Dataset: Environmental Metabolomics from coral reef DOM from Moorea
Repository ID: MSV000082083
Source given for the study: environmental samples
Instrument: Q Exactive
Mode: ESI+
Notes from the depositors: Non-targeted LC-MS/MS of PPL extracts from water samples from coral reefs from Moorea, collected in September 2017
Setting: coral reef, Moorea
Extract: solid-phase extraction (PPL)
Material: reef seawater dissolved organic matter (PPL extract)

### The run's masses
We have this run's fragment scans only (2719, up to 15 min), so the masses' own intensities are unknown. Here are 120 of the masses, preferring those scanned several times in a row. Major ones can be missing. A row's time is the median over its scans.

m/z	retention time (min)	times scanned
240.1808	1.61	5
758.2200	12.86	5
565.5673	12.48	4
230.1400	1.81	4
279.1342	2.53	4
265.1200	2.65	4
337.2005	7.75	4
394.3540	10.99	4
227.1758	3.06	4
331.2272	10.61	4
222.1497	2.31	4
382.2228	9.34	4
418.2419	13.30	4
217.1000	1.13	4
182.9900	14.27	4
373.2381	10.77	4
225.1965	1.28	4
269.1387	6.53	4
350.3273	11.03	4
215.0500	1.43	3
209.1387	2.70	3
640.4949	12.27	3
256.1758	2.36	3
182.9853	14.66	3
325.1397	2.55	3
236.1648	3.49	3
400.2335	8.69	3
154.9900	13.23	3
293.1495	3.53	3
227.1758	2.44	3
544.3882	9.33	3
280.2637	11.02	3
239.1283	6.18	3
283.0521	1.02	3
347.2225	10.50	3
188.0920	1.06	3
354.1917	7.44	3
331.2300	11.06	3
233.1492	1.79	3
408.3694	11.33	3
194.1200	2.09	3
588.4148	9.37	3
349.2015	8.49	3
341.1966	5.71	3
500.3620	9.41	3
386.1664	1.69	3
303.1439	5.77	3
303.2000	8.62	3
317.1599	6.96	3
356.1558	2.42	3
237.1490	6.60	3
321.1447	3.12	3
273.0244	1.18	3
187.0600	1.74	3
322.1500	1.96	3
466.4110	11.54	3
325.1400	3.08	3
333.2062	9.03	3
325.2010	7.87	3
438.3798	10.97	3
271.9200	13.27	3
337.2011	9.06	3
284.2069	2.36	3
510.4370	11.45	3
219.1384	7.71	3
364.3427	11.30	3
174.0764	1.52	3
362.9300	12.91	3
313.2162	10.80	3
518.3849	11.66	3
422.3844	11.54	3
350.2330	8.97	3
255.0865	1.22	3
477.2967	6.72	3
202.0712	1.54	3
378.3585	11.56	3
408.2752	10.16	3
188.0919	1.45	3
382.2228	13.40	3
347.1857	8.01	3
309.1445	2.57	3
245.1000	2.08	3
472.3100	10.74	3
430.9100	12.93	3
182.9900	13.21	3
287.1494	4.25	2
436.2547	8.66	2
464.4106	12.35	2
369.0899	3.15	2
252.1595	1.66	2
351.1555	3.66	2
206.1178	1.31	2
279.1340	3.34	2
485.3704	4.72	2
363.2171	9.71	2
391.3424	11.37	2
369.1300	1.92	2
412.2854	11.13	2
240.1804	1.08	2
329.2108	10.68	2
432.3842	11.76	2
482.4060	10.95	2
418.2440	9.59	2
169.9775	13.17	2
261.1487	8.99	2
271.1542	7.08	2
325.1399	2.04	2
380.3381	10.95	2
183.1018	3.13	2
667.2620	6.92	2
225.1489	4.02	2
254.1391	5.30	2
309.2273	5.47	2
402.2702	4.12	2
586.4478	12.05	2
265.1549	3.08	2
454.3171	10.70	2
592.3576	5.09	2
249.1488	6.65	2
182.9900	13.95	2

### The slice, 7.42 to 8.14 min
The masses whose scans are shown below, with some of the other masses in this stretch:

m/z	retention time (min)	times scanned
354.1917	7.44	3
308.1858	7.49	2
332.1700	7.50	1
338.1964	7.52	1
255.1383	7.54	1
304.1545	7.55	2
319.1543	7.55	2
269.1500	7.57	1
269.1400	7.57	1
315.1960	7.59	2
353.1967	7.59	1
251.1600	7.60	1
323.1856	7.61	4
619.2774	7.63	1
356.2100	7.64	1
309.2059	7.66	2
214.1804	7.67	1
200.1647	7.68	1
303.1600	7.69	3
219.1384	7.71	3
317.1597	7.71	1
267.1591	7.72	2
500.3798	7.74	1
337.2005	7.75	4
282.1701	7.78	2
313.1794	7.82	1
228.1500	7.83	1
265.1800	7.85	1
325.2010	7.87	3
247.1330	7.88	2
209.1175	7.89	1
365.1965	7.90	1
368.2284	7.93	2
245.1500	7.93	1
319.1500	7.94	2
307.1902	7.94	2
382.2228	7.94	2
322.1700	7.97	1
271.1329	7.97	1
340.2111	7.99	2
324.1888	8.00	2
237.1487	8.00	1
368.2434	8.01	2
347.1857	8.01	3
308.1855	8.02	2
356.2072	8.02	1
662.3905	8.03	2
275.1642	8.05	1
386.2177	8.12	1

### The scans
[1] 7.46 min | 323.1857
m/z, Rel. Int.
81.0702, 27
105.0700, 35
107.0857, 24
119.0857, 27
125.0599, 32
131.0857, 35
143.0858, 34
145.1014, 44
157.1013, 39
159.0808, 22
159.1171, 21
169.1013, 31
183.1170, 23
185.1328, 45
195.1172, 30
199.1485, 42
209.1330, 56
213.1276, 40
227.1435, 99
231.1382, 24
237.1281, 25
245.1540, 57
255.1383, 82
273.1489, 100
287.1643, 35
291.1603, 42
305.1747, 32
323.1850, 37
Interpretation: Ion formula C18H27O5+; adduct and structure open.
Peak formulas, by exact mass: 323.1850 precursor | 305.1747 C18H25O4+ | 291.1603 C17H23O4+ | 287.1643 C18H23O3+ | 273.1489 C17H21O3+ | 255.1383 C17H19O2+ | 245.1540 C16H21O2+ | 237.1281 C17H17O+ | 231.1382 C15H19O2+ | 227.1435 C16H19O+ | 213.1276 C15H17O+ | 209.1330 C16H17+ | 199.1485 C15H19+ | 195.1172 C15H15+ | 185.1328 C14H17+ | 169.1013 C13H13+ | 159.1171 C12H15+ | 159.0808 C11H11O+ | 157.1013 C12H13+ | 145.1014 C11H13+ | 143.0858 C11H11+ | 131.0857 C10H11+ | 125.0599 C7H9O2+ | 119.0857 C9H11+ | 107.0857 C8H11+ | 105.0700 C8H9+ | 81.0702 C6H9+

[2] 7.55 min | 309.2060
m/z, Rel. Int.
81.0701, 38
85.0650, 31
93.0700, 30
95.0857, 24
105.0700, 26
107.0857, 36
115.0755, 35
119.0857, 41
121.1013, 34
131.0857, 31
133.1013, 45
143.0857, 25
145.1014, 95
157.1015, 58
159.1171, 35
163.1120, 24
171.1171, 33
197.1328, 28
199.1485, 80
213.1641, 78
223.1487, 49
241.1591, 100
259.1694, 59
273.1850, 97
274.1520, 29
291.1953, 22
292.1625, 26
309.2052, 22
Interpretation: Ion formula C18H29O4+; adduct and structure open.
Peak formulas, by exact mass: 309.2052 precursor | 291.1953 C18H27O3+ | 273.1850 C18H25O2+ | 259.1694 C17H23O2+ | 241.1591 C17H21O+ | 223.1487 C17H19+ | 213.1641 C16H21+ | 199.1485 C15H19+ | 197.1328 C15H17+ | 163.1120 C11H15O+ | 159.1171 C12H15+ | 157.1015 C12H13+ | 145.1014 C11H13+ | 143.0857 C11H11+ | 133.1013 C10H13+ | 131.0857 C10H11+ | 121.1013 C9H13+ | 119.0857 C9H11+ | 115.0755 C6H11O2+ | 107.0857 C8H11+ | 105.0700 C8H9+ | 95.0857 C7H11+ | 93.0700 C7H9+ | 85.0650 C5H9O+ | 81.0701 C6H9+

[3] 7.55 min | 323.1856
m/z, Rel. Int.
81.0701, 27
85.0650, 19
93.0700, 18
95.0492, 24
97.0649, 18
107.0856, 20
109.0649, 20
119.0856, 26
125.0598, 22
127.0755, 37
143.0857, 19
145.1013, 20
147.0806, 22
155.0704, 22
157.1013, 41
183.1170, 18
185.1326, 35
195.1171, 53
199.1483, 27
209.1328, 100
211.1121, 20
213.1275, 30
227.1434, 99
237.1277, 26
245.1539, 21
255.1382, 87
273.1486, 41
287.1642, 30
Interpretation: C18H27O5+; most likely C18H26O5 as [M+H]+. No structure assigned.
Peak formulas, by exact mass: 287.1642 C18H23O3+ | 273.1486 C17H21O3+ | 255.1382 C17H19O2+ | 245.1539 C16H21O2+ | 237.1277 C17H17O+ | 227.1434 C16H19O+ | 213.1275 C15H17O+ | 211.1121 C15H15O+ | 209.1328 C16H17+ | 199.1483 C15H19+ | 195.1171 C15H15+ | 185.1326 C14H17+ | 157.1013 C12H13+ | 155.0704 C8H11O3+ | 147.0806 C10H11O+ | 145.1013 C11H13+ | 143.0857 C11H11+ | 127.0755 C7H11O2+ | 125.0598 C7H9O2+ | 119.0856 C9H11+ | 109.0649 C7H9O+ | 107.0856 C8H11+ | 97.0649 C6H9O+ | 95.0492 C6H7O+ | 93.0700 C7H9+ | 85.0650 C5H9O+ | 81.0701 C6H9+

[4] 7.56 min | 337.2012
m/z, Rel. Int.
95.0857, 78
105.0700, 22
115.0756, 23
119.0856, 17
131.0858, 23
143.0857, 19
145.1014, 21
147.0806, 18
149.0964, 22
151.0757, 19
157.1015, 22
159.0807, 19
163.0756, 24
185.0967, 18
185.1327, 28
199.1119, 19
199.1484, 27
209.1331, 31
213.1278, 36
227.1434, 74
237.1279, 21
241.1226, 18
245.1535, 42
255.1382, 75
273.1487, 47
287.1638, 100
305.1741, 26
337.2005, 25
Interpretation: Ion formula C19H29O5+; adduct and structure open.
Peak formulas, by exact mass: 337.2005 precursor | 305.1741 C18H25O4+ | 287.1638 C18H23O3+ | 273.1487 C17H21O3+ | 255.1382 C17H19O2+ | 245.1535 C16H21O2+ | 241.1226 C16H17O2+ | 237.1279 C17H17O+ | 227.1434 C16H19O+ | 209.1331 C16H17+ | 199.1484 C15H19+ | 185.1327 C14H17+ | 185.0967 C13H13O+ | 163.0756 C10H11O2+ | 159.0807 C11H11O+ | 157.1015 C12H13+ | 151.0757 C9H11O2+ | 149.0964 C10H13O+ | 147.0806 C10H11O+ | 145.1014 C11H13+ | 143.0857 C11H11+ | 131.0858 C10H11+ | 119.0856 C9H11+ | 115.0756 C6H11O2+ | 105.0700 C8H9+ | 95.0857 C7H11+

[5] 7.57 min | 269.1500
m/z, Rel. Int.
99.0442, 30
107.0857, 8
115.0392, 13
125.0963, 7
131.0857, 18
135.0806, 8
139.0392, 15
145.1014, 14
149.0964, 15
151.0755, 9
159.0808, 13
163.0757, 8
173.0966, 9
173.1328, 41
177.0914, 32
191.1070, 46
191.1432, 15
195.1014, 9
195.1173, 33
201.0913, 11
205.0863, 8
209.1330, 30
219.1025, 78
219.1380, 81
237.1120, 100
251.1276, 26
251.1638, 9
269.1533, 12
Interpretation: Best ion formula, uncertain: C13H21N2O4+. This spectrum alone may not be enough to confirm it.

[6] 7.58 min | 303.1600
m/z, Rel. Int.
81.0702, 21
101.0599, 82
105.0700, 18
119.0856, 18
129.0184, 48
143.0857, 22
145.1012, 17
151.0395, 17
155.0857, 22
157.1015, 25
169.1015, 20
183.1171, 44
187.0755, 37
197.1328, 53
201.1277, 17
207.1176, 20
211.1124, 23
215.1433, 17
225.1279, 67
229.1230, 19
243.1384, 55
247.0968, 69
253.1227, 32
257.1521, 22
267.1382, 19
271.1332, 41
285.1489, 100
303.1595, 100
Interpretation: Ion formula C18H23O4+; adduct and structure open.
Peak formulas, by exact mass: 303.1595 precursor | 285.1489 C18H21O3+ | 271.1332 C17H19O3+ | 267.1382 C18H19O2+ | 253.1227 C17H17O2+ | 247.0968 C14H15O4+ | 243.1384 C16H19O2+ | 229.1230 C15H17O2+ | 225.1279 C16H17O+ | 215.1433 C15H19O+ | 211.1124 C15H15O+ | 207.1176 C16H15+ | 201.1277 C14H17O+ | 197.1328 C15H17+ | 187.0755 C12H11O2+ | 183.1171 C14H15+ | 169.1015 C13H13+ | 157.1015 C12H13+ | 155.0857 C12H11+ | 151.0395 C8H7O3+ | 145.1012 C11H13+ | 143.0857 C11H11+ | 129.0184 C5H5O4+ | 119.0856 C9H11+ | 105.0700 C8H9+ | 101.0599 C5H9O2+ | 81.0702 C6H9+

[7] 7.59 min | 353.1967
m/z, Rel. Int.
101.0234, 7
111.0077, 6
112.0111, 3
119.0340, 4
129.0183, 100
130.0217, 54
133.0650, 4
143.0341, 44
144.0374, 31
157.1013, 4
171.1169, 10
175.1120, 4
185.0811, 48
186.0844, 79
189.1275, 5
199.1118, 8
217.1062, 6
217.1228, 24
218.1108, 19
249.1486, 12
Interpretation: Best ion formula, uncertain: C19H29O6+. This ion alone may not settle the call.
Peak formulas, by exact mass: 249.1486 C15H21O3+ | 217.1228 C14H17O2+ | 189.1275 C13H17O+ | 185.0811 C9H13O4+ | 175.1120 C12H15O+ | 171.1169 C13H15+ | 157.1013 C12H13+ | 143.0341 C6H7O4+ | 133.0650 C9H9O+ | 129.0183 C5H5O4+ | 111.0077 C5H3O3+ | 101.0234 C4H5O3+

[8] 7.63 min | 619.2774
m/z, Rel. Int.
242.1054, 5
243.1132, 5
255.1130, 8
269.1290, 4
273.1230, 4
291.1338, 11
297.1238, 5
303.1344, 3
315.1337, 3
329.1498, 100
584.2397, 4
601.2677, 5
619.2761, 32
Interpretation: Ranked ion formulas (unconfirmed): C33H39N4O8+, score 0.22. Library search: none.

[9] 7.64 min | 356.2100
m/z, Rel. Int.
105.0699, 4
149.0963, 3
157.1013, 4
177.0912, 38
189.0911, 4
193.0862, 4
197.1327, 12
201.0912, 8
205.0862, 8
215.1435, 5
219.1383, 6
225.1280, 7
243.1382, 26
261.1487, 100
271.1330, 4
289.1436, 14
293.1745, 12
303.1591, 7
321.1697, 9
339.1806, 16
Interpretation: Best ion formula, uncertain: C15H34NO6S+. This ion alone may not settle the call. Much of the strong signal is not assigned to this ion.

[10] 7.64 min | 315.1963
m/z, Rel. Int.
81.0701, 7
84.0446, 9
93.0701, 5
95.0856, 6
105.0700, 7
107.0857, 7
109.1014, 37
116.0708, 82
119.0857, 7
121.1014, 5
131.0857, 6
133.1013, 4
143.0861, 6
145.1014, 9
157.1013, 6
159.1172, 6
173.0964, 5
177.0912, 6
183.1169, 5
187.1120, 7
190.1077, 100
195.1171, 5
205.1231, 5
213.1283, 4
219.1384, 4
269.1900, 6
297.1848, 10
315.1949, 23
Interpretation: Ion formula C20H27O3+; adduct and structure open. Much of the strong signal is not assigned to this ion.

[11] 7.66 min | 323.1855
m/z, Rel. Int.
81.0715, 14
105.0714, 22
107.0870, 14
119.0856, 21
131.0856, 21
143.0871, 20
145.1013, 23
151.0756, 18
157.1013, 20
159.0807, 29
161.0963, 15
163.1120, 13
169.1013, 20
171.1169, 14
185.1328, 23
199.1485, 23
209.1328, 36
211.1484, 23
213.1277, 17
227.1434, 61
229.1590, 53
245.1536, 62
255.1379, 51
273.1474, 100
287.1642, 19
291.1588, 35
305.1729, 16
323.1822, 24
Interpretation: C18H27O5+; most likely C18H26O5 as [M+H]+. No structure assigned.
Peak formulas, by exact mass: 323.1822 precursor | 291.1588 C17H23O4+ | 287.1642 C18H23O3+ | 255.1379 C17H19O2+ | 245.1536 C16H21O2+ | 229.1590 C16H21O+ | 227.1434 C16H19O+ | 213.1277 C15H17O+ | 211.1484 C16H19+ | 209.1328 C16H17+ | 199.1485 C15H19+ | 185.1328 C14H17+ | 171.1169 C13H15+ | 169.1013 C13H13+ | 163.1120 C11H15O+ | 161.0963 C11H13O+ | 159.0807 C11H11O+ | 157.1013 C12H13+ | 151.0756 C9H11O2+ | 145.1013 C11H13+ | 131.0856 C10H11+ | 119.0856 C9H11+

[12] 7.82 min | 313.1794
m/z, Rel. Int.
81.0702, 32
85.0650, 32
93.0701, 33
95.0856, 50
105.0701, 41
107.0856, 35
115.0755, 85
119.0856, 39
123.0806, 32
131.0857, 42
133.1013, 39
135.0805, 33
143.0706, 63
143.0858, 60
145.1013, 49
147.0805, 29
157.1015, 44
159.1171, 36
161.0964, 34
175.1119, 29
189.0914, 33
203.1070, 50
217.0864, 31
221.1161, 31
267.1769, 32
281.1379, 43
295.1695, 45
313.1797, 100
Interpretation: Best ion formula, uncertain: C20H25O3+.
Peak formulas, by exact mass: 313.1797 precursor | 295.1695 C20H23O2+ | 217.0864 C13H13O3+ | 203.1070 C13H15O2+ | 189.0914 C12H13O2+ | 175.1119 C12H15O+ | 161.0964 C11H13O+ | 159.1171 C12H15+ | 157.1015 C12H13+ | 147.0805 C10H11O+ | 145.1013 C11H13+ | 143.0858 C11H11+ | 143.0706 C7H11O3+ | 135.0805 C9H11O+ | 133.1013 C10H13+ | 131.0857 C10H11+ | 123.0806 C8H11O+ | 119.0856 C9H11+ | 115.0755 C6H11O2+ | 107.0856 C8H11+ | 105.0701 C8H9+ | 95.0856 C7H11+ | 93.0701 C7H9+ | 85.0650 C5H9O+ | 81.0702 C6H9+

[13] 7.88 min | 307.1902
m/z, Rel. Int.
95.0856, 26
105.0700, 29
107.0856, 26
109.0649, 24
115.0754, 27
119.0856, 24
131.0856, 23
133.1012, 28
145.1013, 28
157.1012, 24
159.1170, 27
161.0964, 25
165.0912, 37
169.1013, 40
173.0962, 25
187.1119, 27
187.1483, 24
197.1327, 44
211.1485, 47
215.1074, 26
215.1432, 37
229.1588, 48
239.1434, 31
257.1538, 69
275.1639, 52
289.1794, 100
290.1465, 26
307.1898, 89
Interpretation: Best ion formula, uncertain: C18H27O4+. This scan alone may not settle the call.
Peak formulas, by exact mass: 307.1898 precursor | 289.1794 C18H25O3+ | 275.1639 C17H23O3+ | 257.1538 C17H21O2+ | 239.1434 C17H19O+ | 229.1588 C16H21O+ | 215.1432 C15H19O+ | 211.1485 C16H19+ | 197.1327 C15H17+ | 187.1483 C14H19+ | 187.1119 C13H15O+ | 173.0962 C12H13O+ | 165.0912 C10H13O2+ | 161.0964 C11H13O+ | 159.1170 C12H15+ | 157.1012 C12H13+ | 145.1013 C11H13+ | 133.1012 C10H13+ | 131.0856 C10H11+ | 119.0856 C9H11+ | 115.0754 C6H11O2+ | 109.0649 C7H9O+ | 107.0856 C8H11+ | 105.0700 C8H9+ | 95.0856 C7H11+

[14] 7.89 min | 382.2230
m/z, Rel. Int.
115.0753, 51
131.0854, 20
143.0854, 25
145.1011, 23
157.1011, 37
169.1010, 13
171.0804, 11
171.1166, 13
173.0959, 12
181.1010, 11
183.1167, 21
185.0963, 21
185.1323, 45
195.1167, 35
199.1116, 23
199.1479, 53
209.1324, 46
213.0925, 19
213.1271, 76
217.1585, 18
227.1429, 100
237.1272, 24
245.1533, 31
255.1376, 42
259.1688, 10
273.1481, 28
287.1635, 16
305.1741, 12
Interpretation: C20H32NO6+; most likely C20H28O6 as [M+NH4]+. No structure assigned.
Peak formulas, by exact mass: 305.1741 C18H25O4+ | 287.1635 C18H23O3+ | 273.1481 C17H21O3+ | 259.1688 C17H23O2+ | 255.1376 C17H19O2+ | 245.1533 C16H21O2+ | 237.1272 C17H17O+ | 217.1585 C15H21O+ | 209.1324 C16H17+ | 199.1479 C15H19+ | 199.1116 C14H15O+ | 195.1167 C15H15+ | 185.1323 C14H17+ | 185.0963 C13H13O+ | 183.1167 C14H15+ | 181.1010 C14H13+ | 173.0959 C12H13O+ | 171.1166 C13H15+ | 171.0804 C12H11O+ | 169.1010 C13H13+ | 157.1011 C12H13+ | 145.1011 C11H13+ | 143.0854 C11H11+ | 131.0854 C10H11+ | 115.0753 C6H11O2+

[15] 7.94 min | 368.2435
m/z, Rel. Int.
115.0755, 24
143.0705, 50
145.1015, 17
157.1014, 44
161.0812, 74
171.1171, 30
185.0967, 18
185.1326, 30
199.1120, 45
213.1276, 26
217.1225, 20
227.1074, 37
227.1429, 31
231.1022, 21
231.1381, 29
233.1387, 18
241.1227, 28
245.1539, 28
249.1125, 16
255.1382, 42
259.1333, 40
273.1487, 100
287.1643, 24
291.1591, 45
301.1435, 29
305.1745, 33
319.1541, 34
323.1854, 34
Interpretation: C20H34NO5+; most likely C20H30O5 as [M+NH4]+. No structure assigned.
Peak formulas, by exact mass: 323.1854 C18H27O5+ | 305.1745 C18H25O4+ | 291.1591 C17H23O4+ | 287.1643 C18H23O3+ | 273.1487 C17H21O3+ | 255.1382 C17H19O2+ | 233.1387 C11H21O5+ | 199.1120 C14H15O+ | 185.1326 C14H17+ | 185.0967 C13H13O+ | 171.1171 C13H15+ | 161.0812 C7H13O4+ | 157.1014 C12H13+ | 145.1015 C11H13+ | 143.0705 C7H11O3+ | 115.0755 C6H11O2+

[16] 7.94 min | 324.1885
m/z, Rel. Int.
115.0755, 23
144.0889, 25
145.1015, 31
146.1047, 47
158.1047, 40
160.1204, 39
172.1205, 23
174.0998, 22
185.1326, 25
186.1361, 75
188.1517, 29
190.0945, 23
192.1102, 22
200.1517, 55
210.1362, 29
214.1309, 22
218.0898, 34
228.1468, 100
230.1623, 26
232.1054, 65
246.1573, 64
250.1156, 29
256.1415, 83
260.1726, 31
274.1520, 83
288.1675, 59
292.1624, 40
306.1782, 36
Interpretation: Best ion formula, uncertain: C18H27O5+. What was isolated is the M+1 isotope of that ion.

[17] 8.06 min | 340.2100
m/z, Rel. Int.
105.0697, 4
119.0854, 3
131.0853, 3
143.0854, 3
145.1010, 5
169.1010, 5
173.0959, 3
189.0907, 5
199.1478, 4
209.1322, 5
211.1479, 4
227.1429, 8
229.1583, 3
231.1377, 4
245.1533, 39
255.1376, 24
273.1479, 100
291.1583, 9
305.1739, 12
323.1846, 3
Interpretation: Losses from the precursor: H2O + NH3 to 305.1739. Fragments with one fitting formula: 145.1010 C11H13+. Formula: undetermined. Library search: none.

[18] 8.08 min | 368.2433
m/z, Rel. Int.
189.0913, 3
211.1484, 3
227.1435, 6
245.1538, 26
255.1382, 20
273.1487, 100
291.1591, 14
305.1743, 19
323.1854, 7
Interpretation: C20H34NO5+; most likely C20H30O5 as [M+NH4]+. No structure assigned.
Peak formulas, by exact mass: 323.1854 C18H27O5+ | 305.1743 C18H25O4+ | 291.1591 C17H23O4+ | 273.1487 C17H21O3+ | 255.1382 C17H19O2+

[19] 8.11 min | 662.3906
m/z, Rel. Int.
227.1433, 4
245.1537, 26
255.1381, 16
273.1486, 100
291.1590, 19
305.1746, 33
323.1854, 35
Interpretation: Best ion formula, uncertain: C36H56NO10+.
Peak formulas, by exact mass: 323.1854 C18H27O5+ | 305.1746 C18H25O4+ | 291.1590 C17H23O4+ | 273.1486 C17H21O3+ | 255.1381 C17H19O2+ | 245.1537 C16H21O2+

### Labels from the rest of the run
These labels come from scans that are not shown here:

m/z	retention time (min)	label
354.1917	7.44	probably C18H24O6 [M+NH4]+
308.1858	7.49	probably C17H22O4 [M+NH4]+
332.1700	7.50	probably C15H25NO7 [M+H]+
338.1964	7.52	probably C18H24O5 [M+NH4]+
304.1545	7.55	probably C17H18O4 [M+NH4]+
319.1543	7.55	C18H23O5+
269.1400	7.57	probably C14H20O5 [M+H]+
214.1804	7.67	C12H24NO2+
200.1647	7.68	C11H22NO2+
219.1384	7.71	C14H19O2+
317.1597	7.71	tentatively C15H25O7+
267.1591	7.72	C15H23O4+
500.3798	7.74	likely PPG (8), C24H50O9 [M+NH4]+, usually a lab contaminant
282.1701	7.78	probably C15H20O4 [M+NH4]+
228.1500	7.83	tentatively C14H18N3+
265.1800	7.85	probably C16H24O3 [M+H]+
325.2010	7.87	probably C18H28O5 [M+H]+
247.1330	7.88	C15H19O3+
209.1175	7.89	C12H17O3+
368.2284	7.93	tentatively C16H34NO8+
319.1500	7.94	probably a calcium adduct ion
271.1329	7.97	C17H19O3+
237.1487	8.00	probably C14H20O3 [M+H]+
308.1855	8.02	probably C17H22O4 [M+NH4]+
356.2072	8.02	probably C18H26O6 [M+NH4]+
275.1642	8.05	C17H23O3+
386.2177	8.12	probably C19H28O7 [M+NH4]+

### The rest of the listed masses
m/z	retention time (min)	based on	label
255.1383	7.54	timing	probably [M+H-2H2O]+ of the molecule that gives 308.1858 (C17H22O4)
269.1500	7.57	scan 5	tentatively C13H21N2O4+
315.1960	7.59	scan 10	probably C20H27O3+ (the spectrum may be mixed)
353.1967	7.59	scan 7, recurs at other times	tentatively C19H29O6+ (perhaps background, or a peak's tail)
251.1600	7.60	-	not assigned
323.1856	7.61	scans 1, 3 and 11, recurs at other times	probably C18H26O5 [M+H]+ (perhaps background, or a peak's tail)
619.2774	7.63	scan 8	not assigned
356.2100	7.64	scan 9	tentatively C15H34NO6S+ (the spectrum may be mixed)
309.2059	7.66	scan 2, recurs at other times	C18H29O4+ (perhaps background, or a peak's tail)
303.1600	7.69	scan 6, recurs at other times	C18H23O4+ (perhaps background, or a peak's tail)
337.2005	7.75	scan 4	C19H29O5+
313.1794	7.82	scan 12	tentatively C20H25O3+
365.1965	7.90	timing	probably [M+H]+ of the molecule that gives 382.2228 (C20H28O6)
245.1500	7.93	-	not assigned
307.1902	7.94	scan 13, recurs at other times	tentatively C18H27O4+ (perhaps background, or a peak's tail)
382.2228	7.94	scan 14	probably C20H28O6 [M+NH4]+
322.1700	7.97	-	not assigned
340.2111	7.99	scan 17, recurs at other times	not assigned (perhaps background, or a peak's tail)
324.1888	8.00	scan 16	perhaps an isotope peak of C18H27O5+
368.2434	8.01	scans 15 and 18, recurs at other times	probably C20H30O5 [M+NH4]+ (perhaps background, or a peak's tail)
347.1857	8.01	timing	probably [M+H-H2O]+ of the molecule that gives 382.2228 (C20H28O6)
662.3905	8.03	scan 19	tentatively C36H56NO10+

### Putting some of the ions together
- At 7.49 min, 2 masses probably come from one molecule, C17H22O4: 308.1858 [M+NH4]+ and 255.1383 [M+H-2H2O]+.
- At 7.94 min, 3 masses probably come from one molecule, C20H28O6: 382.2228 [M+NH4]+, 365.1965 [M+H]+ and 347.1857 [M+H-H2O]+.